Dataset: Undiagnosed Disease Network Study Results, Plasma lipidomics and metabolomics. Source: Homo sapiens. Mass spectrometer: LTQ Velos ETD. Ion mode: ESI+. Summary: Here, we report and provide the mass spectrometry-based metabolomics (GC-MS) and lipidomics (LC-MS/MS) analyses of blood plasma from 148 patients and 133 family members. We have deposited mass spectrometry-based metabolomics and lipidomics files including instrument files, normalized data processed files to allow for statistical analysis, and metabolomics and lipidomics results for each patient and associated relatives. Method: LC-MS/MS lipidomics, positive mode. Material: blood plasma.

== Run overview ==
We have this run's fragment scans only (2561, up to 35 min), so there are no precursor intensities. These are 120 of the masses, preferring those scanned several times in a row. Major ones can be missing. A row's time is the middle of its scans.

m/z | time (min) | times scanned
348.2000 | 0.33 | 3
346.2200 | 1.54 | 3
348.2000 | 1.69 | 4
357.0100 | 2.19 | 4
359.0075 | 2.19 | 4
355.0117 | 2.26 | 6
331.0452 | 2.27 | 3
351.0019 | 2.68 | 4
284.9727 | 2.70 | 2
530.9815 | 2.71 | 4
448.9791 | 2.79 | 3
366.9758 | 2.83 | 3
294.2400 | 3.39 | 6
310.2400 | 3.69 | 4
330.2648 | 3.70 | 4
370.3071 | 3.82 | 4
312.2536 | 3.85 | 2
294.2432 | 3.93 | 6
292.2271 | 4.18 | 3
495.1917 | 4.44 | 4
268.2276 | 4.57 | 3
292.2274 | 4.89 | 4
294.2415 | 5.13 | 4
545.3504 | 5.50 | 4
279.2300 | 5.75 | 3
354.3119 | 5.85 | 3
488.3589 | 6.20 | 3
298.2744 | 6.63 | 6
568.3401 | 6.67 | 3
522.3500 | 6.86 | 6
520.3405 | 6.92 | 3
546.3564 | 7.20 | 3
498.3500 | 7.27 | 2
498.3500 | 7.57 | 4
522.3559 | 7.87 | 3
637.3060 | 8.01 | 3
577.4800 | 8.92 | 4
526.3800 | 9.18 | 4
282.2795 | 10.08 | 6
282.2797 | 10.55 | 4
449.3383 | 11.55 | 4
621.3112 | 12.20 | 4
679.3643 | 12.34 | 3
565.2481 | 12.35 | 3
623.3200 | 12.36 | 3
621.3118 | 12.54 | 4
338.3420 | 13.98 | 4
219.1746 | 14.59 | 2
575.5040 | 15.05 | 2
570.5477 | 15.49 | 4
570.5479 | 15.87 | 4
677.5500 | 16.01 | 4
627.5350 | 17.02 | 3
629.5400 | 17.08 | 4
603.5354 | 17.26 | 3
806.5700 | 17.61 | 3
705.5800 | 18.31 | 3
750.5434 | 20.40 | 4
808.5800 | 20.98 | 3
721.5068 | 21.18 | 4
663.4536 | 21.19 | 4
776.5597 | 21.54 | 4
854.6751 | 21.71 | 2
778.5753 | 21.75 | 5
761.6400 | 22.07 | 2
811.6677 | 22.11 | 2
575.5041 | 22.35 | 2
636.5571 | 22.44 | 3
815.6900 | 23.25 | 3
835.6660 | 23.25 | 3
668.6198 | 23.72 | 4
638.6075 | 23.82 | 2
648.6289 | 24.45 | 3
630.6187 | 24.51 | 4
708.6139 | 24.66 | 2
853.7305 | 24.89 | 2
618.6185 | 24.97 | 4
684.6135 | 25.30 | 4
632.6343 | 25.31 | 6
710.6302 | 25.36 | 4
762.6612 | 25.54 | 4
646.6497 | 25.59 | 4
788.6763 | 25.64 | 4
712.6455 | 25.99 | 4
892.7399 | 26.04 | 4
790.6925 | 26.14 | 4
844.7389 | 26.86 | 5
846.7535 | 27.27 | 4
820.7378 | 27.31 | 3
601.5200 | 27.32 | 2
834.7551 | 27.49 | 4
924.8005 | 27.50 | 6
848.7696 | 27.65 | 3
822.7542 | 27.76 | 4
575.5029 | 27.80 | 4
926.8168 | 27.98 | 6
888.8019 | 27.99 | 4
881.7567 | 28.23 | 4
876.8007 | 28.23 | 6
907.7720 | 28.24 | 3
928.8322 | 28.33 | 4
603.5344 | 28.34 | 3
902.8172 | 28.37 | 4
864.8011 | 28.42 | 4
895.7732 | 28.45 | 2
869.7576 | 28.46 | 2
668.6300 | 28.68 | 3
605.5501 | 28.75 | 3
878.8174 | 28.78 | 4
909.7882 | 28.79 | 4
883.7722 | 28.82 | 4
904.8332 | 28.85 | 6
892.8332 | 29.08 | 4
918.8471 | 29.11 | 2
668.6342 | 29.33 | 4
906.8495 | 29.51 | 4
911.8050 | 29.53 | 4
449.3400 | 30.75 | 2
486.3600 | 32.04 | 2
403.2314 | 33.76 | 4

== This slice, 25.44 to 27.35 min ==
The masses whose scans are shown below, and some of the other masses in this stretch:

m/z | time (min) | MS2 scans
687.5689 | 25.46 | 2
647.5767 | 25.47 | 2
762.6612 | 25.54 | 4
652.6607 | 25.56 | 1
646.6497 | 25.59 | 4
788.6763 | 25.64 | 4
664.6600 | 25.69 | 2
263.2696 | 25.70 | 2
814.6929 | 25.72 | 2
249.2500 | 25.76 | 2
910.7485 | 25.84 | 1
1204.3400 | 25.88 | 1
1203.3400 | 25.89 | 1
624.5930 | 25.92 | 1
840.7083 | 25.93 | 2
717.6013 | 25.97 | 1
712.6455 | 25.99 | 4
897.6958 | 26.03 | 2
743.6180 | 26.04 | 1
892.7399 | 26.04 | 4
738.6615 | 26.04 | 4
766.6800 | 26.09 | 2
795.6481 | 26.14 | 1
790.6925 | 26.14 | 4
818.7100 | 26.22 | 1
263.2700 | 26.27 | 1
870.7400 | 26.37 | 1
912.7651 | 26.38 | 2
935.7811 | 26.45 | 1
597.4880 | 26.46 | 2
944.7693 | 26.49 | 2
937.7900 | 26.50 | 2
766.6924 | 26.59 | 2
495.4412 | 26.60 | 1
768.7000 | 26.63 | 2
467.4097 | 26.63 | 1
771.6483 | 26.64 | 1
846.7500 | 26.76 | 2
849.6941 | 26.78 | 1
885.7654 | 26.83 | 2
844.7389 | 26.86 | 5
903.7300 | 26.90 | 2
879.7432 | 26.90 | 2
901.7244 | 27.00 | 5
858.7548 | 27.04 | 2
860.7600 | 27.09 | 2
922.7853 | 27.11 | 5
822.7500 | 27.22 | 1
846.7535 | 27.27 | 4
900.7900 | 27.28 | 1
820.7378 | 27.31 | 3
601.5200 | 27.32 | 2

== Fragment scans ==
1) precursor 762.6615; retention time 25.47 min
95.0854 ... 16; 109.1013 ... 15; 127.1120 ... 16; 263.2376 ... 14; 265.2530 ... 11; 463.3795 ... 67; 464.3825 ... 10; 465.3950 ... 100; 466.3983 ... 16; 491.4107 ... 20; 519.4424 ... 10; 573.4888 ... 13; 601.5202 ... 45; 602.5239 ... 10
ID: [M+NH4]+ of TG 44:3, C47H84O6 (rule-based lipid annotation). Only the total of carbons and double bonds is known.
Assigned peaks: 95.0854: C7H11+ | 109.1013: C8H13+ | 127.1120: C8H15O+ | 263.2376: C18H31O+ | 265.2530: C18H33O+ | 463.3795: C29H51O4+ | 465.3950: C29H53O4+ | 491.4107: C31H55O4+ | 519.4424: C33H59O4+ | 573.4888: C37H65O4+ | 601.5202: C39H69O4+

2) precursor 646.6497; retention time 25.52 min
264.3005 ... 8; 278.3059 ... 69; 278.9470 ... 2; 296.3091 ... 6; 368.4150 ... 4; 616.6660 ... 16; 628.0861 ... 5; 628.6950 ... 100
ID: Composition C43H84NO2+; not identified further. This scan alone may not settle the call. Much of the strong signal is not assigned to this ion.

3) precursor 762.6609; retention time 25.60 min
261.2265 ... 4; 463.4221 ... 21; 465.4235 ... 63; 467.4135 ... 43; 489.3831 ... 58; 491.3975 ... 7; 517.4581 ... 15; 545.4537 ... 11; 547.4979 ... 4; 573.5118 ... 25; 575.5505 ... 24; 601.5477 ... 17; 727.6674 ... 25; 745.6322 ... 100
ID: Tentative composition C47H88NO6+.

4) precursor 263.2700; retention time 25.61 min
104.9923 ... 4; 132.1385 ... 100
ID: Tentative composition C14H35N2O2+.
Assigned peaks: 132.1385: C7H18NO+

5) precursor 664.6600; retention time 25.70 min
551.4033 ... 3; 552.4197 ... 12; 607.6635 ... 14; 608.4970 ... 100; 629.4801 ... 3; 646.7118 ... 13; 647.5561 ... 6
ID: Tentative composition C43H86NO3+. This scan alone may not settle the call. Much of the strong signal is not assigned to this ion.

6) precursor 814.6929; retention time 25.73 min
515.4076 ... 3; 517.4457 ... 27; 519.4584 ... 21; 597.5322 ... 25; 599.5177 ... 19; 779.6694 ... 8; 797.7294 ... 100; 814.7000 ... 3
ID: Tentative composition C51H92NO6+. Much of the strong signal is not assigned to this ion.

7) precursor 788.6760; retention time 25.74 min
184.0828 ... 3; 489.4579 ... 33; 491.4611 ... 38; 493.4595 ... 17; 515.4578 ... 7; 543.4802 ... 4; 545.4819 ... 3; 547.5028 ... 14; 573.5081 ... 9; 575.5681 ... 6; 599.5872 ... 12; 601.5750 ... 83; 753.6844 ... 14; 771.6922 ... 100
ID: Tentative composition C49H90NO6+. This scan alone may not settle the call. Much of the strong signal is not assigned to this ion.

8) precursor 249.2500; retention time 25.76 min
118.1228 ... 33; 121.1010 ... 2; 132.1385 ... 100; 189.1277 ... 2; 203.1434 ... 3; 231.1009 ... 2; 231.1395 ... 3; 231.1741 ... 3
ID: No formula scored well. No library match.

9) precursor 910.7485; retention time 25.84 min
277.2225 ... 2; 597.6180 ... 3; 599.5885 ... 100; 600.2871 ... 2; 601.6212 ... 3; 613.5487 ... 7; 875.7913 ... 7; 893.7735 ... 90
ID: Tentative composition C57H100NO7+. This scan alone may not settle the call.

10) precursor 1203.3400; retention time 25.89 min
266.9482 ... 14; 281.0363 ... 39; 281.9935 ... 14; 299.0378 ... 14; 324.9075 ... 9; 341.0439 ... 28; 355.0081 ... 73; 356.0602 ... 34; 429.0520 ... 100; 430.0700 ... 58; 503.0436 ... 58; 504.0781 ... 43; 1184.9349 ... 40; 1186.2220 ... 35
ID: Reads as siloxane background ion. This scan alone may not settle the call.

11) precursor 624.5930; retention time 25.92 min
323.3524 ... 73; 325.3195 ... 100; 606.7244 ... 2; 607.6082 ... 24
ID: Tentative composition C39H78NO4+. Much of the strong signal is not assigned to this ion.

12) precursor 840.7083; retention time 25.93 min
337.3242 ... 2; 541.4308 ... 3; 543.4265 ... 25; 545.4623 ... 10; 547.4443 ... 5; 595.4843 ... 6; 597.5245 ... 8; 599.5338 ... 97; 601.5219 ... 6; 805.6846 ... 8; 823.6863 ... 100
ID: Tentative composition C53H94NO6+.

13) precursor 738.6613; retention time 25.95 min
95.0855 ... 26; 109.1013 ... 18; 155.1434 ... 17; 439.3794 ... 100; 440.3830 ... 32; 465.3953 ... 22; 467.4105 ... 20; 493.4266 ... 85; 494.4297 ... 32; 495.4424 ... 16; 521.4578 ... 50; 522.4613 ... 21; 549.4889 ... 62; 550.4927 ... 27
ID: Lipid: TG 42:1 (C45H84O6, [M+NH4]+). Only the total of carbons and double bonds is known.
Assigned peaks: 95.0855: C7H11+ | 109.1013: C8H13+ | 155.1434: C10H19O+ | 439.3794: C27H51O4+ | 465.3953: C29H53O4+ | 467.4105: C29H55O4+ | 493.4266: C31H57O4+ | 495.4424: C31H59O4+ | 521.4578: C33H61O4+ | 549.4889: C35H65O4+

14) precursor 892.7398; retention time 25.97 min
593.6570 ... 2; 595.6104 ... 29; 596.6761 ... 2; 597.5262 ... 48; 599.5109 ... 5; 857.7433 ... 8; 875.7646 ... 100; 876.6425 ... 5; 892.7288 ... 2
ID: Composition C57H98NO6+; not identified further. This scan alone may not settle the call. Much of the strong signal is not assigned to this ion.

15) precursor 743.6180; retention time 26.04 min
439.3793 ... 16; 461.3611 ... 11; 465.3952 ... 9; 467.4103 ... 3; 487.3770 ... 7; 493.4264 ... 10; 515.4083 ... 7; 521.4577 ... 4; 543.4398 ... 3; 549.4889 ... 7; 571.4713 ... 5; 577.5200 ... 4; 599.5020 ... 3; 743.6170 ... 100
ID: Comes out with scan 13, and together they fit one molecule, C45H84O6, as [M+NH4]+ there and [M+Na]+ here. The ion is then C45H84NaO6+.
Assigned peaks: 439.3793: C27H51O4+ | 461.3611: C27H50NaO4+ | 465.3952: C29H53O4+ | 467.4103: C29H55O4+ | 487.3770: C29H52NaO4+ | 493.4264: C31H57O4+ | 515.4083: C31H56NaO4+ | 521.4577: C33H61O4+ | 543.4398: C33H60NaO4+ | 549.4889: C35H65O4+ | 571.4713: C35H64NaO4+ | 577.5200: C37H69O4+ | 599.5020: C37H68NaO4+ | 743.6170: C45H84NaO6+ (precursor)

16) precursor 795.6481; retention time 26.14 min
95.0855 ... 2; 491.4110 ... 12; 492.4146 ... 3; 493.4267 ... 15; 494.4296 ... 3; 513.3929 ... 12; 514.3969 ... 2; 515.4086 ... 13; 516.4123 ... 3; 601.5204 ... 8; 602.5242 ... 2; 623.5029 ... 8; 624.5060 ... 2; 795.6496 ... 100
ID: Tentative composition C49H88NaO6+.
Assigned peaks: 95.0855: C7H11+ | 491.4110: C31H55O4+ | 493.4267: C31H57O4+ | 601.5204: C39H69O4+ | 623.5029: C39H68NaO4+ | 795.6496: C49H88NaO6+ (precursor)

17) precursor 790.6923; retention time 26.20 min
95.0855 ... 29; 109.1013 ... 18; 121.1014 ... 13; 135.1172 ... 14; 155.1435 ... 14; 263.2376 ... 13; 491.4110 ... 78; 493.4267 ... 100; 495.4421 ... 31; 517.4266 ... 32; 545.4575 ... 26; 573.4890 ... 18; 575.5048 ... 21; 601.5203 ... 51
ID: Level 3: TG 46:3 | C49H88O6 | [M+NH4]+.
Assigned peaks: 95.0855: C7H11+ | 109.1013: C8H13+ | 121.1014: C9H13+ | 135.1172: C10H15+ | 155.1435: C10H19O+ | 263.2376: C18H31O+ | 491.4110: C31H55O4+ | 493.4267: C31H57O4+ | 495.4421: C31H59O4+ | 517.4266: C33H57O4+ | 545.4575: C35H61O4+ | 573.4890: C37H65O4+ | 575.5048: C37H67O4+ | 601.5203: C39H69O4+

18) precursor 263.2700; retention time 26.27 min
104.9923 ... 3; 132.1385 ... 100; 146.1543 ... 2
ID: Tentative composition C14H35N2O2+.
Assigned peaks: 132.1385: C7H18NO+

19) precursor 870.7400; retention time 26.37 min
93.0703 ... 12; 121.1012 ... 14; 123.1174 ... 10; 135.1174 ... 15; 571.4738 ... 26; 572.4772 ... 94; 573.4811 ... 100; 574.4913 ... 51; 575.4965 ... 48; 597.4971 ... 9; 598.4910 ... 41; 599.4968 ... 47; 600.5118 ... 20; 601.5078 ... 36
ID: Fragments with one fitting formula: 135.1174 C10H15+, 123.1174 C9H15+, 121.1012 C9H13+, 93.0703 C7H9+. No formula scored well. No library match.

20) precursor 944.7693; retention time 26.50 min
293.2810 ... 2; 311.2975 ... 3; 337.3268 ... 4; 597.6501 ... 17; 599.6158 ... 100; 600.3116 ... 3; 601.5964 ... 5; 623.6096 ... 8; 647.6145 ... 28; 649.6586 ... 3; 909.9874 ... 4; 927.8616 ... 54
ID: Tentative composition C61H102NO6+.
Assigned peaks: 599.6158: C42H79O+ | 647.6145: C46H79O+

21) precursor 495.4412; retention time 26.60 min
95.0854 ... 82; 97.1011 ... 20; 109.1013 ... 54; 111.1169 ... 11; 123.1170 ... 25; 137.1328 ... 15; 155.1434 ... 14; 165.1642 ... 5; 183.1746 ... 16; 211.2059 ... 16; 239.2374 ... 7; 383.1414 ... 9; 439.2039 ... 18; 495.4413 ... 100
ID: Tentative composition C31H59O4+.
Assigned peaks: 95.0854: C7H11+ | 97.1011: C7H13+ | 109.1013: C8H13+ | 111.1169: C8H15+ | 123.1170: C9H15+ | 137.1328: C10H17+ | 155.1434: C10H19O+ | 165.1642: C12H21+ | 183.1746: C12H23O+ | 211.2059: C14H27O+ | 239.2374: C16H31O+ | 495.4413: C31H59O4+ (precursor)

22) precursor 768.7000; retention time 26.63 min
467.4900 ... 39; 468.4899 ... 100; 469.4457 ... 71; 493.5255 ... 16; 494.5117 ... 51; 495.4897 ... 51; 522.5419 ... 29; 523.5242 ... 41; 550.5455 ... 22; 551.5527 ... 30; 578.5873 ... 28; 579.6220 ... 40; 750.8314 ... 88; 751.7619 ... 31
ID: Tentative composition C47H92NO6+. The selected precursor is its M+2 isotope peak.

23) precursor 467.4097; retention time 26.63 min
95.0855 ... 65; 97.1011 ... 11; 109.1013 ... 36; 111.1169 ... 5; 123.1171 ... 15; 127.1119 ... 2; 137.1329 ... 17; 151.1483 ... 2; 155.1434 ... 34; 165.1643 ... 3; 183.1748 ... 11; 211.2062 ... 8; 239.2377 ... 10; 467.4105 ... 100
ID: Tentative composition C29H55O4+. Class: Glycerolipids.
Assigned peaks: 95.0855: C7H11+ | 97.1011: C7H13+ | 109.1013: C8H13+ | 111.1169: C8H15+ | 123.1171: C9H15+ | 137.1329: C10H17+ | 155.1434: C10H19O+ | 165.1643: C12H21+ | 183.1748: C12H23O+ | 211.2062: C14H27O+ | 239.2377: C16H31O+ | 467.4105: C29H55O4+ (precursor)

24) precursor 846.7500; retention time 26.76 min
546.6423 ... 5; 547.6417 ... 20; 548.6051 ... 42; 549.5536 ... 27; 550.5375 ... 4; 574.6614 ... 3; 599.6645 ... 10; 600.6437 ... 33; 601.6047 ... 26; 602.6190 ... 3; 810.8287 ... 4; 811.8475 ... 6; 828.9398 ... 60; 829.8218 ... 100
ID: Tentative composition C53H98NO6+. The selected precursor is its M+2 isotope peak.

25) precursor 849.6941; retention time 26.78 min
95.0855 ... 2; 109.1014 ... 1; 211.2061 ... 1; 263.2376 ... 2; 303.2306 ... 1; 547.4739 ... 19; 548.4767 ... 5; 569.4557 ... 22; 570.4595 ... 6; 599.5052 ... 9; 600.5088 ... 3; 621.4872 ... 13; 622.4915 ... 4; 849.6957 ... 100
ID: Tentative composition C53H94NaO6+.
Assigned peaks: 95.0855: C7H11+ | 109.1014: C8H13+ | 211.2061: C14H27O+ | 263.2376: C18H31O+ | 303.2306: C18H32NaO2+ | 547.4739: C35H63O4+ | 599.5052: C39H67O4+ | 621.4872: C39H66NaO4+ | 849.6957: C53H94NaO6+ (precursor)

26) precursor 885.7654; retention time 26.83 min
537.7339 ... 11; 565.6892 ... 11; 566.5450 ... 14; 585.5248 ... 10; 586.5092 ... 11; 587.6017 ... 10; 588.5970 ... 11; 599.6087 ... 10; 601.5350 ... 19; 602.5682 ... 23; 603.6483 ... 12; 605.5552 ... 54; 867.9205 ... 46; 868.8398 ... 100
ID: Tentative composition C55H101N2O6+. Another ion of the same compound would help confirm this.

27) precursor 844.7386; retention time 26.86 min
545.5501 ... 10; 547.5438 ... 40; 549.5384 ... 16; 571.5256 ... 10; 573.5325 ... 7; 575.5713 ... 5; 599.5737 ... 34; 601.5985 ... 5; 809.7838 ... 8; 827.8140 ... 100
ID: Composition C53H98NO6+; not identified further. This scan alone may not settle the call.

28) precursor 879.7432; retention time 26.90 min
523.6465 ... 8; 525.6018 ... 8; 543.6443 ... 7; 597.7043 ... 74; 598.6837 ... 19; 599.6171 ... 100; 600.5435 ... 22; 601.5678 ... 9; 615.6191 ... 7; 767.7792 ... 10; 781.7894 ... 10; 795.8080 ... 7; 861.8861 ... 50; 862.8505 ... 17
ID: Composition C57H99O6+; not identified further. This scan alone may not settle the call.

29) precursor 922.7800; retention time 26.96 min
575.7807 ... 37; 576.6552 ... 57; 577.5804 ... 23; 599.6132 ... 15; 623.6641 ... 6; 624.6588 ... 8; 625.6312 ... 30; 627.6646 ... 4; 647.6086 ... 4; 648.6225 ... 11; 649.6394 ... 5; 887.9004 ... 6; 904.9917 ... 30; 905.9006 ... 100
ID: Tentative composition C59H102NO6+. The selected precursor is its M+2 isotope peak.

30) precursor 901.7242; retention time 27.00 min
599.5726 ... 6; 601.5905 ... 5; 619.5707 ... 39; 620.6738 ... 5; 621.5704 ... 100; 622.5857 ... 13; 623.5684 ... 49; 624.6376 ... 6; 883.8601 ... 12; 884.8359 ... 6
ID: Composition C57H98NaO6+; not identified further. This scan alone may not settle the call.

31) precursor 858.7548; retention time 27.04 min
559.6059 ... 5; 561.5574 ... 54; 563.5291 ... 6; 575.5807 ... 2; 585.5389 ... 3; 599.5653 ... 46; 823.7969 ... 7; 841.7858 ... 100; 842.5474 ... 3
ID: Tentative composition C54H100NO6+. This scan alone may not settle the call.

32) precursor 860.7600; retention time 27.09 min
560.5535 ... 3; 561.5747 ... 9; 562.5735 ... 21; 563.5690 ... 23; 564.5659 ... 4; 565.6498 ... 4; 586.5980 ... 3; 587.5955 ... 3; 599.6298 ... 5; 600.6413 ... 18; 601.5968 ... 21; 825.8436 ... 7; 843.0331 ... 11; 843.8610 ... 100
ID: Tentative composition C54H100NO6+. The selected precursor is its M+2 isotope peak.

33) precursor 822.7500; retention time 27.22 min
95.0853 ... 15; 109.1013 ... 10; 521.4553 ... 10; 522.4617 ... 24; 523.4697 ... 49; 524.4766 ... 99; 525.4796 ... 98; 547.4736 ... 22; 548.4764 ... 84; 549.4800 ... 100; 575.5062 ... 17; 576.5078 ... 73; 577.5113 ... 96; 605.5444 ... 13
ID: Fragments with one fitting formula: 109.1013 C8H13+, 95.0853 C7H11+. No formula scored well. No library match.

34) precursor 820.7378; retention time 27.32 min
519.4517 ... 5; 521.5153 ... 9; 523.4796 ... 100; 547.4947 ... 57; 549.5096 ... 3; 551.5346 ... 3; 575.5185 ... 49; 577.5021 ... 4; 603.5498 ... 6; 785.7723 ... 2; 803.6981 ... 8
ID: Tentative composition C51H98NO6+.

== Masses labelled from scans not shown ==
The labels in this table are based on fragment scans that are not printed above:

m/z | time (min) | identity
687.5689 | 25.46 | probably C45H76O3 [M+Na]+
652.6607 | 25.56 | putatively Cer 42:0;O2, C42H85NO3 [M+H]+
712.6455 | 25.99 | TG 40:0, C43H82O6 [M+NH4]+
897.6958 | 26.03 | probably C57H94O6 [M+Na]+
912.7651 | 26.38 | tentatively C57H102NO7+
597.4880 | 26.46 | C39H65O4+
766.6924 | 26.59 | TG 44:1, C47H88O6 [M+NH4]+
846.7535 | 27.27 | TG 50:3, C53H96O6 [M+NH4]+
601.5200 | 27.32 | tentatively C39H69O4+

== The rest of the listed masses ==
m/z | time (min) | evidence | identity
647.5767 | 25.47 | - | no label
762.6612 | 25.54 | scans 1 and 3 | TG 44:3, C47H84O6 [M+NH4]+
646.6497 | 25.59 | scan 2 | probably C43H84NO2+ (the spectrum may be mixed)
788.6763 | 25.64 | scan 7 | tentatively C49H90NO6+ (the spectrum may be mixed)
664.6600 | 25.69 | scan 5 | tentatively C43H86NO3+ (the spectrum may be mixed)
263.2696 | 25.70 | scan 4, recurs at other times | tentatively C14H35N2O2+ (perhaps background, or a peak's tail)
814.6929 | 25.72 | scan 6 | tentatively C51H92NO6+ (the spectrum may be mixed)
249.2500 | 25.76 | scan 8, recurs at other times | no label (perhaps background, or a peak's tail)
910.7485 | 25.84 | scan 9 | tentatively C57H100NO7+
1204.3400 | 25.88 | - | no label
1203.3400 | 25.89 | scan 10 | probably a siloxane background ion
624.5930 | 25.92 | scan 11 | tentatively C39H78NO4+ (the spectrum may be mixed)
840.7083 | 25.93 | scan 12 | tentatively C53H94NO6+
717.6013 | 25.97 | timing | probably [M+Na]+ of the molecule that gives 712.6455 (TG 40:0)
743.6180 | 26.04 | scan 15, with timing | probably [M+Na]+ of the molecule that gives 738.6615 (TG 42:1)
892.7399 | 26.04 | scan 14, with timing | probably [M+NH4]+ of the molecule that gives 897.6958 (C57H94O6)
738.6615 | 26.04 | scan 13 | TG 42:1, C45H84O6 [M+NH4]+
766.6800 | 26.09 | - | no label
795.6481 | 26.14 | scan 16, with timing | probably [M+Na]+ of the molecule that gives 790.6925 (TG 46:3)
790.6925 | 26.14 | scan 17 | TG 46:3, C49H88O6 [M+NH4]+
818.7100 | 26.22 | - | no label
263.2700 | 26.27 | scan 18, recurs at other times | tentatively C14H35N2O2+ (perhaps background, or a peak's tail)
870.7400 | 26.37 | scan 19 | no label
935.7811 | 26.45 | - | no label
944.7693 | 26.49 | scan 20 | tentatively C61H102NO6+
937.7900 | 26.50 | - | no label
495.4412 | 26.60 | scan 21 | tentatively C31H59O4+
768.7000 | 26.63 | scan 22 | perhaps an isotope peak of C47H92NO6+
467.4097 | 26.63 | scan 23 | tentatively C29H55O4+
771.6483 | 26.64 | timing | probably [M+Na]+ of the molecule that gives 766.6924 (TG 44:1)
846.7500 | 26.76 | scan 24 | perhaps an isotope peak of C53H98NO6+
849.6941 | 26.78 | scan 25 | tentatively C53H94NaO6+
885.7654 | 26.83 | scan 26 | tentatively C55H101N2O6+
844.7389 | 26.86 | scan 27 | probably C53H98NO6+
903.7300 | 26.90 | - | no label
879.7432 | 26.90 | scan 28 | probably C57H99O6+
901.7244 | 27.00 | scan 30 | probably C57H98NaO6+
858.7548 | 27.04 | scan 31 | tentatively C54H100NO6+
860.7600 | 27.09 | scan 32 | perhaps an isotope peak of C54H100NO6+
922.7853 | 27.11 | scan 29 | perhaps an isotope peak of C59H102NO6+
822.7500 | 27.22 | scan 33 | no label
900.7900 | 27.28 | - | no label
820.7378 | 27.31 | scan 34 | tentatively C51H98NO6+

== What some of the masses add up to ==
- At 25.99 min, 2 masses probably come from one molecule, TG 40:0 (C43H82O6): 712.6455 [M+NH4]+ and 717.6013 [M+Na]+.
- At 26.03 min, 2 masses probably come from one molecule, C57H94O6: 897.6958 [M+Na]+ and 892.7399 [M+NH4]+.
- At 26.04 min, 2 masses probably come from one molecule, TG 42:1 (C45H84O6): 738.6615 [M+NH4]+ and 743.6180 [M+Na]+.
- At 26.14 min, 2 masses probably come from one molecule, TG 46:3 (C49H88O6): 790.6925 [M+NH4]+ and 795.6481 [M+Na]+.
- At 26.59 min, 2 masses probably come from one molecule, TG 44:1 (C47H88O6): 766.6924 [M+NH4]+ and 771.6483 [M+Na]+.